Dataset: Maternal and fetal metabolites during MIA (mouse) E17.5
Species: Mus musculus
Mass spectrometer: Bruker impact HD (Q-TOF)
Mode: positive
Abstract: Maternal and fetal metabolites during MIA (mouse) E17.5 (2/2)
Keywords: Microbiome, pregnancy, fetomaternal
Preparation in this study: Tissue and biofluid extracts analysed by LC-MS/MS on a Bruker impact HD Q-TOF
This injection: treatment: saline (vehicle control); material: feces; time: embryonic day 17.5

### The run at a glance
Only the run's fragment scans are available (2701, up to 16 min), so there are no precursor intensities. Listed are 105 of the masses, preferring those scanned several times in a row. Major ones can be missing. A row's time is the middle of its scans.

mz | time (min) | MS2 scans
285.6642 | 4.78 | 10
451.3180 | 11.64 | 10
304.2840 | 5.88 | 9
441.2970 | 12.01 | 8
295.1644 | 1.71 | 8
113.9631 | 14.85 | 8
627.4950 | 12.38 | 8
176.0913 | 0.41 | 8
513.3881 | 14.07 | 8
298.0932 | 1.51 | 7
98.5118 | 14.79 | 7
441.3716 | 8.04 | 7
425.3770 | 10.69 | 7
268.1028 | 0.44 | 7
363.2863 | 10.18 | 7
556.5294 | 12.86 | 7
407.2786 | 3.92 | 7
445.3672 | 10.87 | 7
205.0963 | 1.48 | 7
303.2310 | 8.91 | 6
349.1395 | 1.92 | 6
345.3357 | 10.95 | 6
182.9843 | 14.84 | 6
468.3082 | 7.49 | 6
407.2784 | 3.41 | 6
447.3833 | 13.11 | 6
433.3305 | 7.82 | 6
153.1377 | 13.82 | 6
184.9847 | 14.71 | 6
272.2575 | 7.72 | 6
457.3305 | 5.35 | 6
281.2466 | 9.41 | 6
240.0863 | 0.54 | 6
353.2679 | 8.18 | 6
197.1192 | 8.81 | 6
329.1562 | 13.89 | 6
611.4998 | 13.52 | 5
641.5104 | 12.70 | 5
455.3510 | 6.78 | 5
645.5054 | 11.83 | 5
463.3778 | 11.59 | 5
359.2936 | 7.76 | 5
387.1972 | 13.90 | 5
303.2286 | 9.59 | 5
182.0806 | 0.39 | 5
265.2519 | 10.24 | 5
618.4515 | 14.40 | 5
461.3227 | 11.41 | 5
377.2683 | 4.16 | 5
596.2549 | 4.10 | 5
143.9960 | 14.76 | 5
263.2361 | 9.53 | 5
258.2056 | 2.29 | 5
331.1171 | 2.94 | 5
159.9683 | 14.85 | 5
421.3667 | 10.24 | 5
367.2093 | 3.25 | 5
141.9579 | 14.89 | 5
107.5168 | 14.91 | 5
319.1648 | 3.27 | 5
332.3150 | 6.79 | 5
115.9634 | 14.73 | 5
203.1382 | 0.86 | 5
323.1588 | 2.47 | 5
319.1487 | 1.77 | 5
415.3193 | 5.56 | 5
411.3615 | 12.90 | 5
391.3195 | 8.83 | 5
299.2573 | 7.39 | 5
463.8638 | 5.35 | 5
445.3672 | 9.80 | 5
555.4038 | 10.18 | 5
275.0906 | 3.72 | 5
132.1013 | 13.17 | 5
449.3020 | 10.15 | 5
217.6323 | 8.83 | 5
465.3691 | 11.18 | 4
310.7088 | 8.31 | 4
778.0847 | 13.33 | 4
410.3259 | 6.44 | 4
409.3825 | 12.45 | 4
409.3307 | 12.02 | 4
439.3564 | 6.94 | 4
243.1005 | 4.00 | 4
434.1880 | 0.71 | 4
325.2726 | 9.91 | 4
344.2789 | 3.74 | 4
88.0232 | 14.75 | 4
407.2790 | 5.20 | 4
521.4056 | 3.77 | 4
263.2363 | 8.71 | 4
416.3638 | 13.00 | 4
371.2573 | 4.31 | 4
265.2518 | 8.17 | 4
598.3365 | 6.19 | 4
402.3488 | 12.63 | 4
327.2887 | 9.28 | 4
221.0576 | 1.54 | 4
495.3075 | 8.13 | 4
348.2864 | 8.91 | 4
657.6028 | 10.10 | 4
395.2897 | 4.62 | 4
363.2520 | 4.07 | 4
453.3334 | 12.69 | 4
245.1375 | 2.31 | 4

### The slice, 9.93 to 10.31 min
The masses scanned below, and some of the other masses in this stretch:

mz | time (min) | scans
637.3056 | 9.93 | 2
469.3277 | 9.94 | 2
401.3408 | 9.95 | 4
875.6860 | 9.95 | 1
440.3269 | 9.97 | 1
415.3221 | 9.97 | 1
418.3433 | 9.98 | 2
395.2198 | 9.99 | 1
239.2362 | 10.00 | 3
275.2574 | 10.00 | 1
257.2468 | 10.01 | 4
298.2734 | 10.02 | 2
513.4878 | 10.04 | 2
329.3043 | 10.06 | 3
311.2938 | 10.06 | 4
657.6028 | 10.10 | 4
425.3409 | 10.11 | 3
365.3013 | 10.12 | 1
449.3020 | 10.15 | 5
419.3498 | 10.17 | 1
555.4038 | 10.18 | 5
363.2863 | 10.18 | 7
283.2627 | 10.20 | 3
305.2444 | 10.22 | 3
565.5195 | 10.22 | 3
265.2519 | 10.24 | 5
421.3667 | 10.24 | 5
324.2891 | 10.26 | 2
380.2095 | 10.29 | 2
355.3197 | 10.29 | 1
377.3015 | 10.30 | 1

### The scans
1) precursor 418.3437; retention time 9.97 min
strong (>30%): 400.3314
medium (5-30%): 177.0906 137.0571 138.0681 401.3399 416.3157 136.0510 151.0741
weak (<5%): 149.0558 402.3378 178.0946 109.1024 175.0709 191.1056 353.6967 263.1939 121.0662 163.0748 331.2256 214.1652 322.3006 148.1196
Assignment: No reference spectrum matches. Candidate ion formulas, none certain: C25H44N3O2+, score 0.14; C23H49NO3P+, score 0.10. Losses from the precursor: H2O to 400.3314.

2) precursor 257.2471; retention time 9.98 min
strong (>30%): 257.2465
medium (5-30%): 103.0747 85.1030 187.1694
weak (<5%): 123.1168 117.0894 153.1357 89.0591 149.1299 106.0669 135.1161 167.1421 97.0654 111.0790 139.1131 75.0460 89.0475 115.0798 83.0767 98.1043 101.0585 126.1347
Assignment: The ion is C16H33O2+. Possibly formed in the source.

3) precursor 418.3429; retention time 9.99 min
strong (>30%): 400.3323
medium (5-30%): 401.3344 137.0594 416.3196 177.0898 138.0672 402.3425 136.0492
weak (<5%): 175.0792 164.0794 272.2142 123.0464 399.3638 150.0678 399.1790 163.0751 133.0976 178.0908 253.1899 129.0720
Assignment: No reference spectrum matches. Candidate ion formulas, none certain: C25H44N3O2+, score 0.86; C23H49NO3P+, score 0.09. Top candidate: [M+H]+ of C25H43N3O2. Assuming C25H44N3O2+: fragment formulas: 400.3323 C25H42N3O+, 177.0898 C11H13O2+, 137.0594 C8H9O2+, 136.0492 C6H6N3O+. Losses from the precursor: H2O to 400.3323.

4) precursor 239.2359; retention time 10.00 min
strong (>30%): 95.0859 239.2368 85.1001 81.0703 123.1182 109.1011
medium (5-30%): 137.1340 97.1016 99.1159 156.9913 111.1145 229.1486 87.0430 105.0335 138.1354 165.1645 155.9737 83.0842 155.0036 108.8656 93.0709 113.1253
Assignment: The ion is C16H31O+. Possibly formed in the source. Estimated probability 1.00.
Peak assignments:
m/z 81.0703 C6H9+ loss of C10H22O
m/z 83.0842 C6H11+ loss of C10H20O
m/z 85.1001 C6H13+ loss of C10H18O
m/z 95.0859 C7H11+ loss of C9H20O
m/z 97.1016 C7H13+ loss of C9H18O
m/z 99.1159 C7H15+ loss of C9H16O
m/z 109.1011 C8H13+ loss of C8H18O
m/z 239.2368 precursor

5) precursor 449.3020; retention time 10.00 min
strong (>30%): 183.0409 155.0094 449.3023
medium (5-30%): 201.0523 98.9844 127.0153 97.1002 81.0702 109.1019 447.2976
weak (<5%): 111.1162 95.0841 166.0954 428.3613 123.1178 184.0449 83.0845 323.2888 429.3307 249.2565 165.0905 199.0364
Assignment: Tentative composition C23H46O6P+. Estimated probability 0.58.
Peak assignments:
m/z 81.0702 C6H9+
m/z 95.0841 C7H11+
m/z 97.1002 C7H13+
m/z 98.9844 H4O4P+
m/z 111.1162 C8H15+
m/z 127.0153 C2H8O4P+
m/z 155.0094 C3H8O5P+
m/z 183.0409 C5H12O5P+
m/z 449.3023 precursor
Chance of each structure for C23H45O6P [M+H]+:
CCCCCC=CCC=CCCCCCCCCOCC(O)COP(=O)(O)OCC (in silico), p=0.10
CCCCCCCCC=CCCCCCCCC1OCC(COP(=O)(OC)OC)O1, p=0.05
none of these, p=0.85

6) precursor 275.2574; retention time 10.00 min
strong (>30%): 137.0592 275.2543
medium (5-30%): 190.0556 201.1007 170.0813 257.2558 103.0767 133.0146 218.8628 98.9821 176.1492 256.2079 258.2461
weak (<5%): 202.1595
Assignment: Tentative composition C16H35O3+. This ion alone may not settle the call.

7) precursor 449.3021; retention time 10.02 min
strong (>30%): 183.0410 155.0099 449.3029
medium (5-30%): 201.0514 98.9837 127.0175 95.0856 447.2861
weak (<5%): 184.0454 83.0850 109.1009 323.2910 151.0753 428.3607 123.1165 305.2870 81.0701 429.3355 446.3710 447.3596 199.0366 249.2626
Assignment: Tentative composition C23H46O6P+. Estimated probability 0.58.
Peak assignments:
m/z 83.0850 C6H11+
m/z 95.0856 C7H11+
m/z 98.9837 H4O4P+
m/z 109.1009 C8H13+
m/z 155.0099 C3H8O5P+
m/z 183.0410 C5H12O5P+
m/z 201.0514 C5H14O6P+
m/z 323.2910 C21H39O2+ loss of C2H7O4P
m/z 449.3029 precursor
Chance of each structure for C23H45O6P [M+H]+:
CCCCCC=CCC=CCCCCCCCCOCC(O)COP(=O)(O)OCC (in silico), p=0.10
CCCCCCCCC=CCCCCCCCC1OCC(COP(=O)(OC)OC)O1, p=0.05
none of these, p=0.85

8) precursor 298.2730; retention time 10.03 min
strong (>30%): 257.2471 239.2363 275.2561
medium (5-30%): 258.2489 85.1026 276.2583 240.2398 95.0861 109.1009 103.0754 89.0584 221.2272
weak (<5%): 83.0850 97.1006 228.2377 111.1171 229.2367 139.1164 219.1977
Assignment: The ion is C18H36NO2+. Estimated probability 0.95.
Peak assignments:
m/z 83.0850 C6H11+
m/z 95.0861 C7H11+
m/z 97.1006 C7H13+
m/z 103.0754 C5H11O2+ loss of C13H25N
m/z 109.1009 C8H13+ loss of C10H23NO2
m/z 239.2363 C16H31O+ loss of C2H5NO
m/z 257.2471 C16H33O2+ loss of C2H3N

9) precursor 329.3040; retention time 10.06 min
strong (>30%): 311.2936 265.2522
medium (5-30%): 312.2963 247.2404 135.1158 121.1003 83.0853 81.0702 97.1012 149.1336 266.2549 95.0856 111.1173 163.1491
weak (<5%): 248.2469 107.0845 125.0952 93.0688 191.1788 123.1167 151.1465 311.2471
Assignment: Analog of MG 18:1; mass difference -27.9949, -CO. (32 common, 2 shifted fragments) Formula C20H40O3, [M+H]+. The formula is firmer than the structure.
Peak assignments:
m/z 81.0702 C6H9+
m/z 83.0853 C6H11+
m/z 93.0688 C7H9+
m/z 95.0856 C7H11+
m/z 97.1012 C7H13+
m/z 107.0845 C8H11+
m/z 111.1173 C8H15+
m/z 121.1003 C9H13+
m/z 123.1167 C9H15+
m/z 125.0952 C8H13O+
m/z 135.1158 C10H15+
m/z 151.1465 C11H19+
m/z 247.2404 C18H31+
m/z 265.2522 C18H33O+
m/z 311.2936 C20H39O2+ loss of H2O

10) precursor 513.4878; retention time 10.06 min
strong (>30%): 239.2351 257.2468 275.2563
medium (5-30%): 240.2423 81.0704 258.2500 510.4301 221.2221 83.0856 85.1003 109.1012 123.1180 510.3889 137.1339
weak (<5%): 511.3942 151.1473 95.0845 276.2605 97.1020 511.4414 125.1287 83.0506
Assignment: The ion is C32H65O4+. Estimated probability 1.00.
Peak assignments:
m/z 81.0704 C6H9+
m/z 83.0856 C6H11+
m/z 85.1003 C6H13+
m/z 95.0845 C7H11+
m/z 109.1012 C8H13+
m/z 151.1473 C11H19+
m/z 239.2351 C16H31O+
m/z 257.2468 C16H33O2+
m/z 275.2563 C16H35O3+

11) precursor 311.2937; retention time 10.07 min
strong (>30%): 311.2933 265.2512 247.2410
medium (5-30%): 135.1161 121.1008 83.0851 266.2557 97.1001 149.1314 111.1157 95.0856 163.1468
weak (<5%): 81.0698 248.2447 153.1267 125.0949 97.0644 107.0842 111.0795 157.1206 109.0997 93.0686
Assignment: Appears at about the same time as scan 9, and the two masses fit one molecule, C20H40O3, as [M+H]+ there and [M+H-H2O]+ here. From this scan alone: FA 18:1 ethyl ester, C20H38O2, [M+H]+ (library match). Belongs to fatty acid ester.
Peak assignments:
m/z 81.0698 C6H9+
m/z 83.0851 C6H11+
m/z 93.0686 C7H9+
m/z 95.0856 C7H11+
m/z 97.0644 C6H9O+
m/z 97.1001 C7H13+
m/z 107.0842 C8H11+
m/z 109.0997 C8H13+
m/z 111.0795 C7H11O+
m/z 111.1157 C8H15+
m/z 121.1008 C9H13+
m/z 125.0949 C8H13O+ loss of C12H26O
m/z 135.1161 C10H15+
m/z 149.1314 C11H17+
m/z 153.1267 C10H17O+ loss of C10H22O
m/z 163.1468 C12H19+
m/z 247.2410 C18H31+
m/z 265.2512 C18H33O+ loss of C2H6O
m/z 311.2933 precursor

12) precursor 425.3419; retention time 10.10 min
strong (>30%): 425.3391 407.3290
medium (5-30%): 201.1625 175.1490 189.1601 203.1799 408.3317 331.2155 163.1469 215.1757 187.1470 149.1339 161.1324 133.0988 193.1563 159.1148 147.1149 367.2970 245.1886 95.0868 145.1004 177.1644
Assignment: Tentative composition C29H45O2+. This scan alone may not settle the call. Estimated probability 0.84.
Peak assignments:
m/z 145.1004 C11H13+
m/z 161.1324 C12H17+
m/z 163.1469 C12H19+
m/z 187.1470 C14H19+
m/z 201.1625 C15H21+
m/z 203.1799 C15H23+
m/z 245.1886 C17H25O+ loss of C12H20O
m/z 367.2970 C26H39O+ loss of C3H6O
m/z 407.3290 C29H43O+ loss of H2O
m/z 425.3391 precursor

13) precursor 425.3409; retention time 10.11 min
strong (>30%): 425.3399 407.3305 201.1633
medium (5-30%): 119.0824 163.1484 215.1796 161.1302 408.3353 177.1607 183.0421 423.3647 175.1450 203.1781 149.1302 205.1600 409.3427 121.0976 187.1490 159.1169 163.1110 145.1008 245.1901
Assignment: The ion is C29H45O2+.

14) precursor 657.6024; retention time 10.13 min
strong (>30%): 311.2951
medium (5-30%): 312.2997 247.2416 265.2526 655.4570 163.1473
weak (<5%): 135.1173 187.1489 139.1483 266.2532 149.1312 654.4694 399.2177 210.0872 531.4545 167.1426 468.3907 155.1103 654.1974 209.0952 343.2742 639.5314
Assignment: Appears at about the same time as scan 9, and together they fit one molecule, C20H40O3, as [M+H]+ there and [2M+H]+ here. So this ion is probably C40H81O6+.
Peak assignments:
m/z 135.1173 C10H15+
m/z 163.1473 C12H19+
m/z 247.2416 C18H31+
m/z 265.2526 C18H33O+
m/z 311.2951 C20H39O2+

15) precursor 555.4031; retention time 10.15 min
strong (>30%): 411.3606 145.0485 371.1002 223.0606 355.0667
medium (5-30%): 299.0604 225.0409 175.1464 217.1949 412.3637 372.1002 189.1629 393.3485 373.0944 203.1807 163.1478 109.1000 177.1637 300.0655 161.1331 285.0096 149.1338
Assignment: Tentative composition C35H55O5+. This scan alone may not settle the call. Estimated probability 0.81.
Peak assignments:
m/z 109.1000 C8H13+
m/z 145.0485 C6H9O4+
m/z 163.1478 C12H19+
m/z 175.1464 C13H19+
m/z 177.1637 C13H21+
m/z 189.1629 C14H21+
m/z 217.1949 C16H25+
m/z 223.0606 C11H11O5+
m/z 393.3485 C29H45+ loss of C6H10O5
m/z 411.3606 C29H47O+ loss of C6H8O4

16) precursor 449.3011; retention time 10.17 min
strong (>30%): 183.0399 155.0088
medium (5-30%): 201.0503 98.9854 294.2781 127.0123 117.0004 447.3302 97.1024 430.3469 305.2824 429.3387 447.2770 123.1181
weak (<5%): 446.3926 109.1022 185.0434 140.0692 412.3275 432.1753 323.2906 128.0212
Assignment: Tentative composition C23H46O6P+. This ion alone may not settle the call. Estimated probability 0.53.
Peak assignments:
m/z 155.0088 C3H8O5P+
m/z 183.0399 C5H12O5P+
m/z 201.0503 C5H14O6P+
m/z 305.2824 C21H37O+

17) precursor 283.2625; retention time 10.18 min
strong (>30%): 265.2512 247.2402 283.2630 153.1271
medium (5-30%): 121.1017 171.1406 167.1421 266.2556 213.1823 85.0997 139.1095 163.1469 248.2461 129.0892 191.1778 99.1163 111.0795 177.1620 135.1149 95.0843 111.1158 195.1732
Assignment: The ion is C18H35O2+. Estimated probability 1.00.
Peak assignments:
m/z 85.0997 C6H13+ loss of C12H22O2
m/z 95.0843 C7H11+ loss of C11H24O2
m/z 99.1163 C7H15+ loss of C11H20O2
m/z 111.0795 C7H11O+ loss of C11H24O
m/z 111.1158 C8H15+ loss of C10H20O2
m/z 121.1017 C9H13+
m/z 153.1271 C10H17O+ loss of C8H18O
m/z 167.1421 C11H19O+ loss of C7H16O
m/z 195.1732 C13H23O+ loss of C5H12O
m/z 247.2402 C18H31+ loss of 2 H2O
m/z 265.2512 C18H33O+ loss of H2O
m/z 283.2630 precursor

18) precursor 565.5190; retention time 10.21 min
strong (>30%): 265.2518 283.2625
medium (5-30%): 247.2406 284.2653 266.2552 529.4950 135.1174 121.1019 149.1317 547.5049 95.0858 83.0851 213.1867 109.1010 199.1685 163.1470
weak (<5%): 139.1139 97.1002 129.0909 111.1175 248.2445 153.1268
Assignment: The ion is C36H69O4+. Estimated probability 1.00. Class: Fatty Acyls.
Peak assignments:
m/z 83.0851 C6H11+
m/z 95.0858 C7H11+
m/z 97.1002 C7H13+
m/z 109.1010 C8H13+
m/z 111.1175 C8H15+
m/z 129.0909 C7H13O2+
m/z 149.1317 C11H17+
m/z 153.1268 C10H17O+
m/z 163.1470 C12H19+
m/z 199.1685 C12H23O2+
m/z 247.2406 C18H31+
m/z 265.2518 C18H33O+
m/z 283.2625 C18H35O2+
m/z 529.4950 C36H65O2+ loss of 2 H2O
m/z 547.5049 C36H67O3+ loss of H2O

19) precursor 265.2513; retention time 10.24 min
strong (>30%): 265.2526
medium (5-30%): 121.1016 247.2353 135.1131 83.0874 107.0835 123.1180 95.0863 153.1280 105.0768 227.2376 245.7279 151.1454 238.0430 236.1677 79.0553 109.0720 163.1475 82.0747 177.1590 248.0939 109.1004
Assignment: The ion is C18H33O+. This scan alone may not settle the call.

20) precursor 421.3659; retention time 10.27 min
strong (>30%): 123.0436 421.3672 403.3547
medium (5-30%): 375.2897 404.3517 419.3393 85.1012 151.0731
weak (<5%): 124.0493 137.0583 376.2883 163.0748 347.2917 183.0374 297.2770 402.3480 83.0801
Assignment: Likely formula C27H48O3 ([M+H]+, ion C27H49O3+). Estimated probability 0.97.
Peak assignments:
m/z 85.1012 C6H13+
m/z 123.0436 C7H7O2+
m/z 403.3547 C27H47O2+ loss of H2O
m/z 421.3672 precursor

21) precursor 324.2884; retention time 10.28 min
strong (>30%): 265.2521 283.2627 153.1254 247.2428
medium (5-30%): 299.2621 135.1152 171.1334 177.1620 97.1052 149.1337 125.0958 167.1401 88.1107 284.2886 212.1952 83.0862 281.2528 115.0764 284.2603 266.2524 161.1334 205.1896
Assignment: The ion is C20H38NO2+. Estimated probability 0.95.
Peak assignments:
m/z 83.0862 C6H11+
m/z 88.1107 C5H14N+
m/z 125.0958 C8H13O+ loss of C12H25NO
m/z 135.1152 C10H15+ loss of C10H23NO2
m/z 177.1620 C13H21+ loss of C7H17NO2
m/z 265.2521 C18H33O+ loss of C2H5NO
m/z 283.2627 C18H35O2+ loss of C2H3N

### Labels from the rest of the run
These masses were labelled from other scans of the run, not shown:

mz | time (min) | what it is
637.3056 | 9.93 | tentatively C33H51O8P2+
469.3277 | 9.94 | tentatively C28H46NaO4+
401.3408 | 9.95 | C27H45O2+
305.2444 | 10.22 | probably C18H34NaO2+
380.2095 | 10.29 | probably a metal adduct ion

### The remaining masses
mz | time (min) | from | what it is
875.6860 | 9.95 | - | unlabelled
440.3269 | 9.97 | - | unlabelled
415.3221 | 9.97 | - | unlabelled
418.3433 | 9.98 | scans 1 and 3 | unlabelled
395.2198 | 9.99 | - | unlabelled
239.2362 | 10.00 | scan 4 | C16H31O+
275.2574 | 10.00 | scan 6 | tentatively C16H35O3+
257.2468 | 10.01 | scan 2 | probably C16H33O2+
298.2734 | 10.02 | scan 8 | C18H36NO2+
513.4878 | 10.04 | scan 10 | C32H65O4+
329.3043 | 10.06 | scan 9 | probably C20H40O3 [M+H]+
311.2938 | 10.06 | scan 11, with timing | putatively FA 18:1 ethyl ester, C20H38O2 [M+H]+, though it may just be [M+H-H2O]+ of the molecule that gives 329.3043 (C20H40O3)
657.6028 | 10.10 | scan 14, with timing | probably [2M+H]+ of the molecule that gives 329.3043 (C20H40O3)
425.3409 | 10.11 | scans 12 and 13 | tentatively C29H45O2+
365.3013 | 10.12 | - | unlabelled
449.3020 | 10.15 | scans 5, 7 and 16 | tentatively C23H46O6P+
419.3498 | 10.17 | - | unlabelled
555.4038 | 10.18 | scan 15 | tentatively C35H55O5+
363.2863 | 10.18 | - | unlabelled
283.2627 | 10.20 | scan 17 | C18H35O2+
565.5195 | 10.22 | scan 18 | C36H69O4+
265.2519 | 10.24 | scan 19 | probably C18H33O+
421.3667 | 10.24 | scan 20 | probably C27H48O3 [M+H]+
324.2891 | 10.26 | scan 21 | C20H38NO2+
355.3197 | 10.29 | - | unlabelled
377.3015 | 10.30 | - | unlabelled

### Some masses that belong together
- At 10.06 min, 2 masses probably come from one molecule, C20H40O3: 329.3043 [M+H]+ and 657.6028 [2M+H]+.